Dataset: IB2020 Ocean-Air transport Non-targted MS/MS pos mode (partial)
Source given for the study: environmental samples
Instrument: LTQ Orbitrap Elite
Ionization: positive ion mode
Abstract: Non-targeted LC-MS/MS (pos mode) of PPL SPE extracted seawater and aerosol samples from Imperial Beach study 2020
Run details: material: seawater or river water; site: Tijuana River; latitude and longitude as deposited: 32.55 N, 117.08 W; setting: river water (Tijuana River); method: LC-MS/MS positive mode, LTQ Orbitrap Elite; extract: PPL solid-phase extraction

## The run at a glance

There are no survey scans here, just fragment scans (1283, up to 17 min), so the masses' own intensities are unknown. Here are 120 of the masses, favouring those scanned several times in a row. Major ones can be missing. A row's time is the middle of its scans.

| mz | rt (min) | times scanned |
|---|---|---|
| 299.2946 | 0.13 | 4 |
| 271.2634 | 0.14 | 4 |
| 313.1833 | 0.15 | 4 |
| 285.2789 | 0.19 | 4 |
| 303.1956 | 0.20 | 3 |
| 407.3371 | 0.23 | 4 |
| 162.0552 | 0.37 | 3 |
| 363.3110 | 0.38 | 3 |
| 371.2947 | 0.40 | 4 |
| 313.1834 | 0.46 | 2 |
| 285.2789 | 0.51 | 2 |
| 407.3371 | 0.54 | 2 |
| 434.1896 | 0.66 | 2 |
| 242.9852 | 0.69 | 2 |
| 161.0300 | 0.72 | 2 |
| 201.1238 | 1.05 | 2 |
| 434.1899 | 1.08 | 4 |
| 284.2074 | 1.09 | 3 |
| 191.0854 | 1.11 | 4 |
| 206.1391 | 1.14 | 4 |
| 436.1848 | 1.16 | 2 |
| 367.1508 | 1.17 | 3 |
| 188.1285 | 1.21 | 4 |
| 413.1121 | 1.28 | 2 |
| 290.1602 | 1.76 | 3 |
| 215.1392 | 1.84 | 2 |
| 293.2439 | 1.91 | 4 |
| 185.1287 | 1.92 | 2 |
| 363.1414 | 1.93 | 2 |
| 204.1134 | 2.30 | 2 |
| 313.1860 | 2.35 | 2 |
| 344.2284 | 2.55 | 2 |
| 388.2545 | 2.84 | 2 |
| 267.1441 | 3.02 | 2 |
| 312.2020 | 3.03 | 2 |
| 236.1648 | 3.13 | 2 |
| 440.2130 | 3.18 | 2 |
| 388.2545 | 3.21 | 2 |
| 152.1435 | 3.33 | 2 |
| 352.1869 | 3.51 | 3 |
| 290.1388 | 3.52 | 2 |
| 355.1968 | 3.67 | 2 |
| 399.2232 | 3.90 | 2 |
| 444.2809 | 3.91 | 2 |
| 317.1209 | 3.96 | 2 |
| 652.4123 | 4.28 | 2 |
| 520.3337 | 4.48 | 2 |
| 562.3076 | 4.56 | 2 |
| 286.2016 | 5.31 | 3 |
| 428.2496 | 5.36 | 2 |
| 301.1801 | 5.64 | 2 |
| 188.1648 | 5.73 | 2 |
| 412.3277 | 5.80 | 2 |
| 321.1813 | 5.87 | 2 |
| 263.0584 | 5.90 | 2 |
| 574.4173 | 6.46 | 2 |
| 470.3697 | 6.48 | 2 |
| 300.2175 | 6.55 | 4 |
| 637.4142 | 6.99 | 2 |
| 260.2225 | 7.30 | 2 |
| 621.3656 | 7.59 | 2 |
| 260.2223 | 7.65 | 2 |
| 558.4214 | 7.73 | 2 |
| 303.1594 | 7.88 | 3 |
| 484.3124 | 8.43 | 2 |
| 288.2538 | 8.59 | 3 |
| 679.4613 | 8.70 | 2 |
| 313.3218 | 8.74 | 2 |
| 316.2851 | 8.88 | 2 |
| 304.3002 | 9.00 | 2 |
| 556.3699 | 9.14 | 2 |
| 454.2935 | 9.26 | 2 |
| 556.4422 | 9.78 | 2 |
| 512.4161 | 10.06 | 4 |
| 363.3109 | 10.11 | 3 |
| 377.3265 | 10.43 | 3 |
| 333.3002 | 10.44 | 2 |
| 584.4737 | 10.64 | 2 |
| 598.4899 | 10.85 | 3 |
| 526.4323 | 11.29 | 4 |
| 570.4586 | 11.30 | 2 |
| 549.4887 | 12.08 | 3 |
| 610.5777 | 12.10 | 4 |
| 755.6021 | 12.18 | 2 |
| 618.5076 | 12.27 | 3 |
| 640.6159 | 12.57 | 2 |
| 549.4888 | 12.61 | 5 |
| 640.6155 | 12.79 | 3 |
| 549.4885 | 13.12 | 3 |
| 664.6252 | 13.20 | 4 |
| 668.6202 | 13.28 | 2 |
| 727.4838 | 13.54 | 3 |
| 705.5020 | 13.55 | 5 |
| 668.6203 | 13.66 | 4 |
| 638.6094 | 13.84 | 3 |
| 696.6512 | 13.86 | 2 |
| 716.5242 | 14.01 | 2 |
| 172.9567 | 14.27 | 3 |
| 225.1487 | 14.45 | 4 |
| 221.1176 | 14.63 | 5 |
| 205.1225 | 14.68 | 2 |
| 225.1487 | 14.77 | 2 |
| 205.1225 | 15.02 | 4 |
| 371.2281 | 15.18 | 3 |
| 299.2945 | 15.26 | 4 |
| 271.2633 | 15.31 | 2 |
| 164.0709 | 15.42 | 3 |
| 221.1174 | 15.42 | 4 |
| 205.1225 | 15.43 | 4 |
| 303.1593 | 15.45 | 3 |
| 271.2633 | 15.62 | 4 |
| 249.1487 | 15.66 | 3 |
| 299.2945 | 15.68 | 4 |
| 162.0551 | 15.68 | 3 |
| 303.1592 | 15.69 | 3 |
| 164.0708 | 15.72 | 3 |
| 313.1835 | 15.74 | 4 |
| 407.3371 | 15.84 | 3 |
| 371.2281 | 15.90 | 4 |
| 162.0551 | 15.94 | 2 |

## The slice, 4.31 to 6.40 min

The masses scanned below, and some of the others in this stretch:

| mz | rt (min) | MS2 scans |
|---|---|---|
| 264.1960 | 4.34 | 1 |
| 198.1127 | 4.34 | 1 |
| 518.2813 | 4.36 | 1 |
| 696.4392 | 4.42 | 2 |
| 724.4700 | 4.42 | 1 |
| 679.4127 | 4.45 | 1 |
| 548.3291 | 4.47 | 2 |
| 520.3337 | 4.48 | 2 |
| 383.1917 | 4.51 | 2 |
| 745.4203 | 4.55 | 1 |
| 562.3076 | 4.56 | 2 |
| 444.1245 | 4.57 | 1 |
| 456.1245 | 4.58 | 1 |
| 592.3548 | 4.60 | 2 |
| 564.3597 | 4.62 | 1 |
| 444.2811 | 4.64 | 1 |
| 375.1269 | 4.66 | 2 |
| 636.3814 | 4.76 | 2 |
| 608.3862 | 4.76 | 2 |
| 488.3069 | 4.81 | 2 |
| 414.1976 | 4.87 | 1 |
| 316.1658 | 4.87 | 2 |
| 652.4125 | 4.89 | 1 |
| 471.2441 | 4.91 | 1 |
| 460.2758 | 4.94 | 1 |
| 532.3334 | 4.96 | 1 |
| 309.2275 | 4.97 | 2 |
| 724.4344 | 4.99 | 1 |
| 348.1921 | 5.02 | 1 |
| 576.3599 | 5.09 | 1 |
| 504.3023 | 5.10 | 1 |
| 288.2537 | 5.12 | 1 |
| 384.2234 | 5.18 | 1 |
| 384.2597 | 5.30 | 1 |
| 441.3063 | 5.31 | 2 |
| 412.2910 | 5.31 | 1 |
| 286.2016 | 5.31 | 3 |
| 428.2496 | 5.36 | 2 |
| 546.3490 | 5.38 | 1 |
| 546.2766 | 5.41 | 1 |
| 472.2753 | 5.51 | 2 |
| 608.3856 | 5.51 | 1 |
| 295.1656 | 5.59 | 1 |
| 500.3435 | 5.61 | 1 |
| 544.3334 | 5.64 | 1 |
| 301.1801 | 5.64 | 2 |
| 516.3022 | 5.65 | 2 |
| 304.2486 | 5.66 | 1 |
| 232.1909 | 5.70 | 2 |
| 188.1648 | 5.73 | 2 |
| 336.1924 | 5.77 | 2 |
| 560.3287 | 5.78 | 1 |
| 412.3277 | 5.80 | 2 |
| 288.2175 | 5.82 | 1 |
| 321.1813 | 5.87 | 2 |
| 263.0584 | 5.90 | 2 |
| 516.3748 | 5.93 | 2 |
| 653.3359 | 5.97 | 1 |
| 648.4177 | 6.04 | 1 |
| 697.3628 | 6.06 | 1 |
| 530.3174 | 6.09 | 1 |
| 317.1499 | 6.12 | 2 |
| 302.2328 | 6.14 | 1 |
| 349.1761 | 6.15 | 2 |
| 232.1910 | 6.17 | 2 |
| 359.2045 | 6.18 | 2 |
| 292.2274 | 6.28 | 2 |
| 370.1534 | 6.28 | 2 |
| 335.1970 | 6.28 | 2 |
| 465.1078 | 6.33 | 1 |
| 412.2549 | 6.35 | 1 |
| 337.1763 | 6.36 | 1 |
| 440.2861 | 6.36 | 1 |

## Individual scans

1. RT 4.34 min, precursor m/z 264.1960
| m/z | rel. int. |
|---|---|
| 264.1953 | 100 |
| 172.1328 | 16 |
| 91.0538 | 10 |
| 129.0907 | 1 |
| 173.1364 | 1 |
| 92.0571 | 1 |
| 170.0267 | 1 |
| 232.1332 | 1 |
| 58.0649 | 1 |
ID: Fragments: 172.1328 C9H18NO2+, 129.0907 C7H13O2+, 91.0538 C7H7+. Likely formula C16H26NO2 ([M]+, ion C16H26NO2+). Estimated probability 0.92.
Possible structures (probability):
  COC(=O)CCCCC[N+](C)(C)Cc1ccccc1 as [M]+ (in silico): 21%
  methyl 6-[benzyl(ethyl)amino]hexanoate, CCN(CCCCCC(=O)OC)Cc1ccccc1 as [M+H]+: 9%
  something else: 70%

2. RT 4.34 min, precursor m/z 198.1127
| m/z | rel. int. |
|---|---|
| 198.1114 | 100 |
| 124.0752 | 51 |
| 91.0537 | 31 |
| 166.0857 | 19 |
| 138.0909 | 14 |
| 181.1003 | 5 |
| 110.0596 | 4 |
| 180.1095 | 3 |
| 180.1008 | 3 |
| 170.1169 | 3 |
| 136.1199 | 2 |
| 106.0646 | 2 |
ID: The ion is C10H16NO3+. Estimated probability 1.00.

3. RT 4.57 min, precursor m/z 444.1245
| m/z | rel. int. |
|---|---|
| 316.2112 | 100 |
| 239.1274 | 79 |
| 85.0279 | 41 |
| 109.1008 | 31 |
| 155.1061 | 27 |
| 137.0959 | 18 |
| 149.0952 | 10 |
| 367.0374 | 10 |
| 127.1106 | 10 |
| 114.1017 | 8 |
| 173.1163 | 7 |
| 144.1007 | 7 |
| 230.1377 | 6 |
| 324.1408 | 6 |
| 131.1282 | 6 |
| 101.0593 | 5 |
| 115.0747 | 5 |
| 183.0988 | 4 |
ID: Fragments with one fitting formula: 155.1061 C9H15O2+, 149.0952 C10H13O+, 137.0959 C9H13O+, 109.1008 C8H13+, 85.0279 C4H5O2+.

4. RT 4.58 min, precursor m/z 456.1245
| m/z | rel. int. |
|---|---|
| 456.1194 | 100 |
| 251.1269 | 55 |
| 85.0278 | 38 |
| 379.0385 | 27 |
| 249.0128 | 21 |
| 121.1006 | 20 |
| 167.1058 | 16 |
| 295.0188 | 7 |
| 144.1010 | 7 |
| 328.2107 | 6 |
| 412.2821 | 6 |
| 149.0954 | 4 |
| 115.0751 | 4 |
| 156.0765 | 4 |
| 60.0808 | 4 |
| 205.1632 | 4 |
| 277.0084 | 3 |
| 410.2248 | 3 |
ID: Tentative formulas, best first: C18H22N3O11+ 0.11. Fragments with one fitting formula: 149.0954 C10H13O+, 144.1010 C7H14NO2+, 121.1006 C9H13+, 115.0751 C6H11O2+, 85.0278 C4H5O2+. Possible markers: 85.0278 (the acylcarnitine marker).

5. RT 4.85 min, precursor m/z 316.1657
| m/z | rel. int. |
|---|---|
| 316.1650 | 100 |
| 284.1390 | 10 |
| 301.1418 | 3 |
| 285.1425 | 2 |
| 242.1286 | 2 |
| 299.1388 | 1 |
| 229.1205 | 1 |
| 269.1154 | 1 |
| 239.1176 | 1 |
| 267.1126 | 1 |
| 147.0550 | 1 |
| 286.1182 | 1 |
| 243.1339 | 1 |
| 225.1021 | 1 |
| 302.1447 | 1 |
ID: Assigned product ions: 299.1388 C17H19N2O3+, 284.1390 C16H18N3O2+, 242.1286 C14H16N3O+. Likely formula C17H21N3O3 ([M+H]+, ion C17H22N3O3+). Estimated probability 0.93.

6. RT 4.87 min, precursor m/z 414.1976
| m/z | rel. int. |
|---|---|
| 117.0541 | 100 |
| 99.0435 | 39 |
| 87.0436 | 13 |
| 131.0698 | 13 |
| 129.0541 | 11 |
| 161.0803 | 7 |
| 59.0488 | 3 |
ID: Likely formula C16H28O11 ([M+NH4]+, ion C16H32NO11+). Estimated probability 0.85.

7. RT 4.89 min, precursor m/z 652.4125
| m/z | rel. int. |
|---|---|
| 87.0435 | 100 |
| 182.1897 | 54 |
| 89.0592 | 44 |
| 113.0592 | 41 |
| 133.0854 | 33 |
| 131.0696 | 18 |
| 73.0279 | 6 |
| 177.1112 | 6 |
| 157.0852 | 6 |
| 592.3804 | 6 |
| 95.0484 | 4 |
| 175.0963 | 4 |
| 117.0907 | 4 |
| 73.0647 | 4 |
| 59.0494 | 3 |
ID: The ion is C28H62NO15+. Estimated probability 0.93. Likely class: Organooxygen compounds.

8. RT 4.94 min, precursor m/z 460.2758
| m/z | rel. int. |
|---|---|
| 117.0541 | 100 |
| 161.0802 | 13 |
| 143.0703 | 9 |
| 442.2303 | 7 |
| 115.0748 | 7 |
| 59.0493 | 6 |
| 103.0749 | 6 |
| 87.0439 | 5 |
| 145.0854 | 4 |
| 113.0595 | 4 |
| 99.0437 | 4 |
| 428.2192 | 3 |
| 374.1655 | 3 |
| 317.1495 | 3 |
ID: Likely formula C19H38O11 ([M+NH4]+, ion C19H42NO11+). Estimated probability 0.96. Likely class: Carboxylic acids and derivatives.
Possible structures for C19H38O11 [M+NH4]+ (probability):
  COC(=O)COCCOCCOCCOCCOCCOCCOCCOCCO: 16%
  O=C(O)CCOCCOCCOCCOCCOCCOCCOCCOCCO: 6%
  something else: 78%

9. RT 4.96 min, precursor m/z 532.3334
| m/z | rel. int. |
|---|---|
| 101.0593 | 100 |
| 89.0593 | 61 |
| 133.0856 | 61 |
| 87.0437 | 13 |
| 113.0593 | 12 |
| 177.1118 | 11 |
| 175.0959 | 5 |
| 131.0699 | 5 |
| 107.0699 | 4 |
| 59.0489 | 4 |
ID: Fragment formulas: 133.0856 C6H13O3+, 101.0593 C5H9O2+, 89.0593 C4H9O2+. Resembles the [M+NH4]+ spectrum of undecaethylene glycol (OCCOCCOCCOCCOCCOCCOCCOCCOCCOCCOCCO, m/z 520.3328); the precursor differs by +C. Likely C23H46O12, observed as [M+NH4]+. The formula is firmer than the structure.

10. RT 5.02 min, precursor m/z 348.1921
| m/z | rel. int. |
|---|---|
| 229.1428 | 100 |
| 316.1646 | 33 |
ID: Assigned product ions: 316.1646 C17H22N3O3+, 229.1428 C12H21O4+. Best ion formula, uncertain: C18H26N3O4+. Estimated probability 0.51.

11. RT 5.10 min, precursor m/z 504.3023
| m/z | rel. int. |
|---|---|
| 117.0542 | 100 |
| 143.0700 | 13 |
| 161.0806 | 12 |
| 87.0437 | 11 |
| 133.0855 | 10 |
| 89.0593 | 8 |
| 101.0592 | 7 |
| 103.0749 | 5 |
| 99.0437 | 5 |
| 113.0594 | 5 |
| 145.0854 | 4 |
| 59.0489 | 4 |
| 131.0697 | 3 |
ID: Likely formula C21H42O12 ([M+NH4]+, ion C21H46NO12+). Estimated probability 0.99.
Possible structures for C21H42O12 [M+NH4]+ (probability):
  COC(=O)COCCOCCOCCOCCOCCOCCOCCOCCOCCO: 21%
  O=C(O)CCOCCOCCOCCOCCOCCOCCOCCOCCOCCO: 15%
  something else: 64%

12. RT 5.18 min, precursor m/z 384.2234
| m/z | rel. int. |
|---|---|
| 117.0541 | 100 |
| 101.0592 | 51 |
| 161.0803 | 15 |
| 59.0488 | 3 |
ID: Likely formula C16H30O9 ([M+NH4]+, ion C16H34NO9+). Estimated probability 0.94.
Possible structures for C16H30O9 [M+NH4]+ (probability):
  CCOC(=O)CCOCCOCCOCCOCCOCC(=O)OC: 10%
  COC(=O)COCCOCCOCCOCCOCCOCC(C)=O (in silico): 5%
  something else: 85%

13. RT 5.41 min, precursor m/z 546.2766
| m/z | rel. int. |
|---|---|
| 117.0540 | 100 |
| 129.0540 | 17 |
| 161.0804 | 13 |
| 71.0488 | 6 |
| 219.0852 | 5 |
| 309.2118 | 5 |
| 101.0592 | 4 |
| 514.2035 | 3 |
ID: Peaks explained: 129.0540 C6H9O3+, 117.0540 C5H9O3+. Best ion formula, uncertain: C22H44NO14+. Estimated probability 0.51.

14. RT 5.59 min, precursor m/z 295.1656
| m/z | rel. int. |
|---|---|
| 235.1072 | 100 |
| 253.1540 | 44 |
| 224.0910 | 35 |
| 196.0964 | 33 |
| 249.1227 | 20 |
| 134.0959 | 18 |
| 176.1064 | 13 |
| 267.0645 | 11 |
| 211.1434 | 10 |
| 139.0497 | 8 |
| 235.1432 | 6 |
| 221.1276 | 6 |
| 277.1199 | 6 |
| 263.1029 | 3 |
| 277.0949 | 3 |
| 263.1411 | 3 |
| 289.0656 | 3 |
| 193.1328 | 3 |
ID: Fragments: 253.1540 C13H21N2O3+, 235.1072 C12H15N2O3+, 224.0910 C11H14NO4+, 196.0964 C10H14NO3+. The ion is C15H23N2O4+. Estimated probability 0.94.

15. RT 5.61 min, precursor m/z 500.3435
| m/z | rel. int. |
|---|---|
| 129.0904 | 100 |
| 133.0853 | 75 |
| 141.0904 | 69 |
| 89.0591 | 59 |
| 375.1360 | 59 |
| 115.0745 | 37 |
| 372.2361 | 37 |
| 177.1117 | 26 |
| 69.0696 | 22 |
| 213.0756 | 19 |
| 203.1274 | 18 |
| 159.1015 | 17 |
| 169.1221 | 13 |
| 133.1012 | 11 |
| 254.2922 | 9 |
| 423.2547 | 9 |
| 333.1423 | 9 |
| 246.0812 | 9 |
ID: Best ion formula, uncertain: C23H50NO10+. Estimated probability 0.58.

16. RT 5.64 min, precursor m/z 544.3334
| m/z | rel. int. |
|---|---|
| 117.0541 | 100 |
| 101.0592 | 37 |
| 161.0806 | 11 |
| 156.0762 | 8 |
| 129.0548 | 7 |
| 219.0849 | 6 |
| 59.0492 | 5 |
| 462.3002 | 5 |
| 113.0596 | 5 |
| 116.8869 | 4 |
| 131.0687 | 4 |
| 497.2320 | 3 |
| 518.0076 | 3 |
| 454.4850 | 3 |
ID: Fragment formulas: 219.0849 C9H15O6+, 161.0806 C7H13O4+, 129.0548 C6H9O3+, 117.0541 C5H9O3+, 101.0592 C5H9O2+, 59.0492 C3H7O+. Likely formula C24H46O12 ([M+NH4]+, ion C24H50NO12+). Estimated probability 0.95. Likely class: Carboxylic acids and derivatives.
Possible structures for C24H46O12 [M+NH4]+ (probability):
  COC(=O)COCCOCCOCCOCCOCCOCCOCCOCCC(=O)OC(C)(C)C: 14%
  COC(=O)CCOCCOCCOCCOCCOCCOCCOCCOCC(=O)OC(C)(C)C: 9%
  COC(=O)COCCOCCOCCOCCOCCOCCOCCOCCOC1CCCCO1: 4%
  CCOC(=O)CCOCCOCCOCCOCCOCCOCCOCCOCCC(=O)OCC: 3%
  something else: 70%

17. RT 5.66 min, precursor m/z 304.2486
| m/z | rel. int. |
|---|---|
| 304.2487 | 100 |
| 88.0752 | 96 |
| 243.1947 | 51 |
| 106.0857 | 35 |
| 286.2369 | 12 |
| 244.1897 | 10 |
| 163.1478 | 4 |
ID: Likely formula C16H33NO4 ([M+H]+, ion C16H34NO4+). Estimated probability 0.99.
Possible structures for C16H33NO4 [M+H]+ (probability):
  O=C(CCCCCCCCCCCO)OCCNCCO (in silico): 6%
  O=C(CCCCCCCCCCCO)N(CCO)CCO (in silico): 6%
  something else: 88%

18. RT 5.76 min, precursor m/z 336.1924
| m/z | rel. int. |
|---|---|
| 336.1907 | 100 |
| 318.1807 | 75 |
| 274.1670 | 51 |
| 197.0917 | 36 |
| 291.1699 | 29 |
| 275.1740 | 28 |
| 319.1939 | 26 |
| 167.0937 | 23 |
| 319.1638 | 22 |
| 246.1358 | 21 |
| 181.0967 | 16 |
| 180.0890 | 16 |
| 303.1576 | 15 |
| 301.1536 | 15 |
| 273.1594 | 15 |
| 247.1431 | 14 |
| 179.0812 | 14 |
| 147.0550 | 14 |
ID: Likely formula C17H25N3O4 ([M+H]+, ion C17H26N3O4+). Estimated probability 0.77.

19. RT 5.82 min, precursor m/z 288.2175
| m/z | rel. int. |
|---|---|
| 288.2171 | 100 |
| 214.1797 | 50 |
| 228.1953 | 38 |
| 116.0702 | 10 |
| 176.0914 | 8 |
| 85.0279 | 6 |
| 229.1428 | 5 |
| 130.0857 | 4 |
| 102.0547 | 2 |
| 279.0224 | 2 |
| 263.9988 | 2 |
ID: The ion is C15H30NO4+. Estimated probability 1.00.

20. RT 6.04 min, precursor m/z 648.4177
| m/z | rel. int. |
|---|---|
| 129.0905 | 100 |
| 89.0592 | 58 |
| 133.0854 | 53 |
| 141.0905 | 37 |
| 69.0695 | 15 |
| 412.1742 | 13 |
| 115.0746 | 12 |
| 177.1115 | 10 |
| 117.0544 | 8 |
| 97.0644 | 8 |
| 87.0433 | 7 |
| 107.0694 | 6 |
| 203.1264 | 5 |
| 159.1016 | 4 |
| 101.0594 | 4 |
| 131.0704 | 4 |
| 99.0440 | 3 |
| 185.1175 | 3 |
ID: Likely formula C29H58O14 ([M+NH4]+, ion C29H62NO14+). Estimated probability 0.92.
Possible structures for C29H58O14 [M+NH4]+ (probability):
  CCC(C)C(=O)OCCOCCOCCOCCOCCOCCOCCOCCOCCOCCOCCOCCO: 18%
  CC(C)CC(=O)OCCOCCOCCOCCOCCOCCOCCOCCOCCOCCOCCOCCO (in silico): 6%
  CCCCC(=O)OCCOCCOCCOCCOCCOCCOCCOCCOCCOCCOCCOCCO (in silico): 5%
  something else: 71%

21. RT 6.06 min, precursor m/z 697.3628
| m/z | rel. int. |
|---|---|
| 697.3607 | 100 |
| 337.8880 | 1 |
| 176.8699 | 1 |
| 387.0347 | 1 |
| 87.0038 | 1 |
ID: The ion is C30H58NaO16+. Another ion of the same compound would help confirm this.

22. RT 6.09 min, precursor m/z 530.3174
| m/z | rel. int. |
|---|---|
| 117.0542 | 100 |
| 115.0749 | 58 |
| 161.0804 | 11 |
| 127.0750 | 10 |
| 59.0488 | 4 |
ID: Likely formula C23H44O12 ([M+NH4]+, ion C23H48NO12+). Estimated probability 0.95. Likely class: Carboxylic acids and derivatives.
Possible structures (probability):
  C=COCCOCCOCCOCCOCCOCCOCCOCCOCCOCC(=O)OC as [M+NH4]+: 39%
  COC(=O)COCCOCCOCCOCCOCCOCCOCCOCCOCCOCCN as [M+H]+: 3%
  COC(=O)COCCOCCOCCOCCOCCOCCOCCOCC(=O)OC(C)(C)C as [M+NH4]+: 3%
  something else: 55%

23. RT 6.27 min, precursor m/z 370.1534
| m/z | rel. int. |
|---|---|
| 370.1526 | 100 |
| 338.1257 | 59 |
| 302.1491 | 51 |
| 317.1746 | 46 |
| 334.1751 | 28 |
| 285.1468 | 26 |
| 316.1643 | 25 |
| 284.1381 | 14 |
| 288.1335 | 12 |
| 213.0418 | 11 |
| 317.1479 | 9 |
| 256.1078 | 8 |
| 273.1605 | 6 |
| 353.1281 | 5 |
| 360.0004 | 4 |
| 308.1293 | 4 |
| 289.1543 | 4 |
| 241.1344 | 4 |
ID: Best ion formula, uncertain: C17H25ClN3O4+. Estimated probability 0.65.

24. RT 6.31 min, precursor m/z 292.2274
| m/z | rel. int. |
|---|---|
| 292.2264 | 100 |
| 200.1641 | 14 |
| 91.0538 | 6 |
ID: Peaks explained: 200.1641 C11H22NO2+, 91.0538 C7H7+. Likely formula C18H29NO2 ([M+H]+, ion C18H30NO2+). Estimated probability 0.92.

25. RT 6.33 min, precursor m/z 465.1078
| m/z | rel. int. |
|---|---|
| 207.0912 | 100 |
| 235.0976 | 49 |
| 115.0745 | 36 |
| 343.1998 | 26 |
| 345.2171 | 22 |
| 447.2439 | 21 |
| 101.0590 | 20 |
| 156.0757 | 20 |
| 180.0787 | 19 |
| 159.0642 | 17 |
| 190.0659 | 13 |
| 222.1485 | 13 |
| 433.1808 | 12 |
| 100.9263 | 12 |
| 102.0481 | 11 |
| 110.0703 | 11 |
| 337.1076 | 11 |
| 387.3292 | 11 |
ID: Fragments with one fitting formula: 156.0757 C6H10N3O2+, 115.0745 C6H11O2+, 110.0703 C5H8N3+, 101.0590 C5H9O2+.

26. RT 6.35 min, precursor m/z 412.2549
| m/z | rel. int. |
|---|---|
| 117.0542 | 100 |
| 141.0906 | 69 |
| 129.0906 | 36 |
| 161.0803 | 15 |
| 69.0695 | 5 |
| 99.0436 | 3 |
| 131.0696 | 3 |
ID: Likely formula C18H34O9 ([M+NH4]+, ion C18H38NO9+). Estimated probability 0.96.

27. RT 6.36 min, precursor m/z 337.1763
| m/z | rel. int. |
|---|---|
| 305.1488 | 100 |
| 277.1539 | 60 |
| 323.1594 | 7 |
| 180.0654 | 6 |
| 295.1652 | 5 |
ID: Fragment formulas: 323.1594 C16H23N2O5+, 305.1488 C16H21N2O4+, 277.1539 C15H21N2O3+, 180.0654 C9H10NO3+. Best ion formula, uncertain: C17H25N2O5+. Estimated probability 0.77.

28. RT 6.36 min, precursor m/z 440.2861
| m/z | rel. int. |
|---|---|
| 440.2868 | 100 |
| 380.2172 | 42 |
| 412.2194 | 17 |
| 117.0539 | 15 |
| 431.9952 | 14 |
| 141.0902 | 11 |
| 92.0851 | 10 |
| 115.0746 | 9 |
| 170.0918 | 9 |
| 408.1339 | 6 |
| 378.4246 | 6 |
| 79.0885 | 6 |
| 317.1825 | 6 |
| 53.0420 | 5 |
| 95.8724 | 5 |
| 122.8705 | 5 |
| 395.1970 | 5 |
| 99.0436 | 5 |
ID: Fragments with one fitting formula: 170.0918 C7H12N3O2+, 141.0902 C8H13O2+, 117.0539 C5H9O3+, 115.0746 C6H11O2+, 99.0436 C5H7O2+.

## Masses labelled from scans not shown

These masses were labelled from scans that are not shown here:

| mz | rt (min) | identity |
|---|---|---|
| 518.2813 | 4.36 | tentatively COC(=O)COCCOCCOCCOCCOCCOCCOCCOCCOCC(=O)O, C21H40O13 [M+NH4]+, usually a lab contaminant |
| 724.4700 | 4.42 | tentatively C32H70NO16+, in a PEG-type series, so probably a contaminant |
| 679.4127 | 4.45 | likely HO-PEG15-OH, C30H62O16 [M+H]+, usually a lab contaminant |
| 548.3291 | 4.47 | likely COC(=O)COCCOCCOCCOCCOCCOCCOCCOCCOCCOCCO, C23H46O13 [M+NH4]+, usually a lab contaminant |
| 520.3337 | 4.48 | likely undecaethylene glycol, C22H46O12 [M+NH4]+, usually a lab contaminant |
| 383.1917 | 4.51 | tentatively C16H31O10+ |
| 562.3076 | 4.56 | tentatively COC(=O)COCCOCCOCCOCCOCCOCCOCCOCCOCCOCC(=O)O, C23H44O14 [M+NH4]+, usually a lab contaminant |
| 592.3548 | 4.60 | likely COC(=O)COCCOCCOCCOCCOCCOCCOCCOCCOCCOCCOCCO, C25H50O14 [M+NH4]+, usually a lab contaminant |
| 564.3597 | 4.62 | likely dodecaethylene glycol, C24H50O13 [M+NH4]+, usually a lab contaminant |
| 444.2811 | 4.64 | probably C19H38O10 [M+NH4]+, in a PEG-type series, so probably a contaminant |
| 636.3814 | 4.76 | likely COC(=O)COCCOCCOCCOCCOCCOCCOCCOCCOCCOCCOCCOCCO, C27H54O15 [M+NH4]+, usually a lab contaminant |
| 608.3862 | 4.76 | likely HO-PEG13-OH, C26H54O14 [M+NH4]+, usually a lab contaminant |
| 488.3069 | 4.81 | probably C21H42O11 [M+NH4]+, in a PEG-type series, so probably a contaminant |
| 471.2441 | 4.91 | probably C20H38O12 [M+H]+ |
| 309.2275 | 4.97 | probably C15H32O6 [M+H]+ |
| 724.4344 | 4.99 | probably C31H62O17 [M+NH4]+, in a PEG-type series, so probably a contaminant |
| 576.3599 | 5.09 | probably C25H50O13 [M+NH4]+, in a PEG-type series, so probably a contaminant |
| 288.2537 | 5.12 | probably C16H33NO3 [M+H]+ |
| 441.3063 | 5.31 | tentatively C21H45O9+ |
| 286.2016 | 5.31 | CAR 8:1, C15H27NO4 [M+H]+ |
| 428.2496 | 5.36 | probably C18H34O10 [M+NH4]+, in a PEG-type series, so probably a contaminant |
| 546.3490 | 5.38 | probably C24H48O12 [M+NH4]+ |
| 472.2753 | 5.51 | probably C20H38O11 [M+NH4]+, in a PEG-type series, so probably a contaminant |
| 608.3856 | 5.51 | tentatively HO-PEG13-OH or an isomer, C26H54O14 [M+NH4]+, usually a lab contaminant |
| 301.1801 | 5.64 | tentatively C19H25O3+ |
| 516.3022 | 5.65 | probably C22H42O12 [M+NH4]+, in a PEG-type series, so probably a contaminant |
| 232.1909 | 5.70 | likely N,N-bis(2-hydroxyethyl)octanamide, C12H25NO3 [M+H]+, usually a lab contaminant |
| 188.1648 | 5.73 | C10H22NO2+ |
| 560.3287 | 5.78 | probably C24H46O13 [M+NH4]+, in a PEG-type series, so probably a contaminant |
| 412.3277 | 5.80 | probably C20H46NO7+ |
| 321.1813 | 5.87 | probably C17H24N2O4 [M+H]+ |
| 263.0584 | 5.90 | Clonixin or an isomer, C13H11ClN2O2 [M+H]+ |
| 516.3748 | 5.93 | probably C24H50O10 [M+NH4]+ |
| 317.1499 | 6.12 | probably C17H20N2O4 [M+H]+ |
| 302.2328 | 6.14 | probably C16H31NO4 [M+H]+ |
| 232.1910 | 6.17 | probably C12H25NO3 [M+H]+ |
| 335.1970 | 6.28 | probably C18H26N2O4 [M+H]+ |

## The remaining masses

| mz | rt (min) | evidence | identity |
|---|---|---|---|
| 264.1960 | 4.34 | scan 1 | probably C16H26NO2 [M]+ |
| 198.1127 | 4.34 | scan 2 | C10H16NO3+ |
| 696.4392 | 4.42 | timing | probably [M+NH4]+ of the molecule that gives 679.4127 (likely HO-PEG15-OH), usually a lab contaminant |
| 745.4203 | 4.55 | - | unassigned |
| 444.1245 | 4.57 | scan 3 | unassigned |
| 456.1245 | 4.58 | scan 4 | unassigned |
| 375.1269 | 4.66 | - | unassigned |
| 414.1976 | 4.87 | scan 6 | probably C16H28O11 [M+NH4]+ |
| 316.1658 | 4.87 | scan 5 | probably C17H21N3O3 [M+H]+ |
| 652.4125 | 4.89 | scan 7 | C28H62NO15+, in a PEG-type series, so probably a contaminant |
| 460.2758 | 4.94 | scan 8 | probably C19H38O11 [M+NH4]+ |
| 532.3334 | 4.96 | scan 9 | probably C23H46O12 [M+NH4]+, in a PEG-type series, so probably a contaminant |
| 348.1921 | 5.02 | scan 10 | tentatively C18H26N3O4+ |
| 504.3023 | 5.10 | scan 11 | probably C21H42O12 [M+NH4]+ |
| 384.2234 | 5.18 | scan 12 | probably C16H30O9 [M+NH4]+, in a PEG-type series, so probably a contaminant |
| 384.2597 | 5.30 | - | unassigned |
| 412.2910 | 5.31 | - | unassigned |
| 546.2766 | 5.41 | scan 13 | tentatively C22H44NO14+ |
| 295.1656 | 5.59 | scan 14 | C15H23N2O4+ |
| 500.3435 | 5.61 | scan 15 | tentatively C23H50NO10+ |
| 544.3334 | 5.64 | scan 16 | probably C24H46O12 [M+NH4]+ |
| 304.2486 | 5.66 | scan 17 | probably C16H33NO4 [M+H]+ |
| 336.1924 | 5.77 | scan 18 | probably C17H25N3O4 [M+H]+ |
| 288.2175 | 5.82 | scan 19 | C15H30NO4+ |
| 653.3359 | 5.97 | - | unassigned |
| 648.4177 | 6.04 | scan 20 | probably C29H58O14 [M+NH4]+ |
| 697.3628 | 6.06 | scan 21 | probably C30H58NaO16+ |
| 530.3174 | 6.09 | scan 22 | probably C23H44O12 [M+NH4]+ |
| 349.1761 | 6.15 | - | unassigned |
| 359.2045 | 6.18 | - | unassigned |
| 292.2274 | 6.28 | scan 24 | probably C18H29NO2 [M+H]+ |
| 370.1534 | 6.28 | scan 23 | tentatively C17H25ClN3O4+ |
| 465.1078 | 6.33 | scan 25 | unassigned |
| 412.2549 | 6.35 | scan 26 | probably C18H34O9 [M+NH4]+ |
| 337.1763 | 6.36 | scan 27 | tentatively C17H25N2O5+ |
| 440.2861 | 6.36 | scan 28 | unassigned |

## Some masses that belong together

- At 4.45 min, 2 masses probably come from one molecule, likely HO-PEG15-OH (C30H62O16), usually a lab contaminant: 679.4127 [M+H]+ and 696.4392 [M+NH4]+.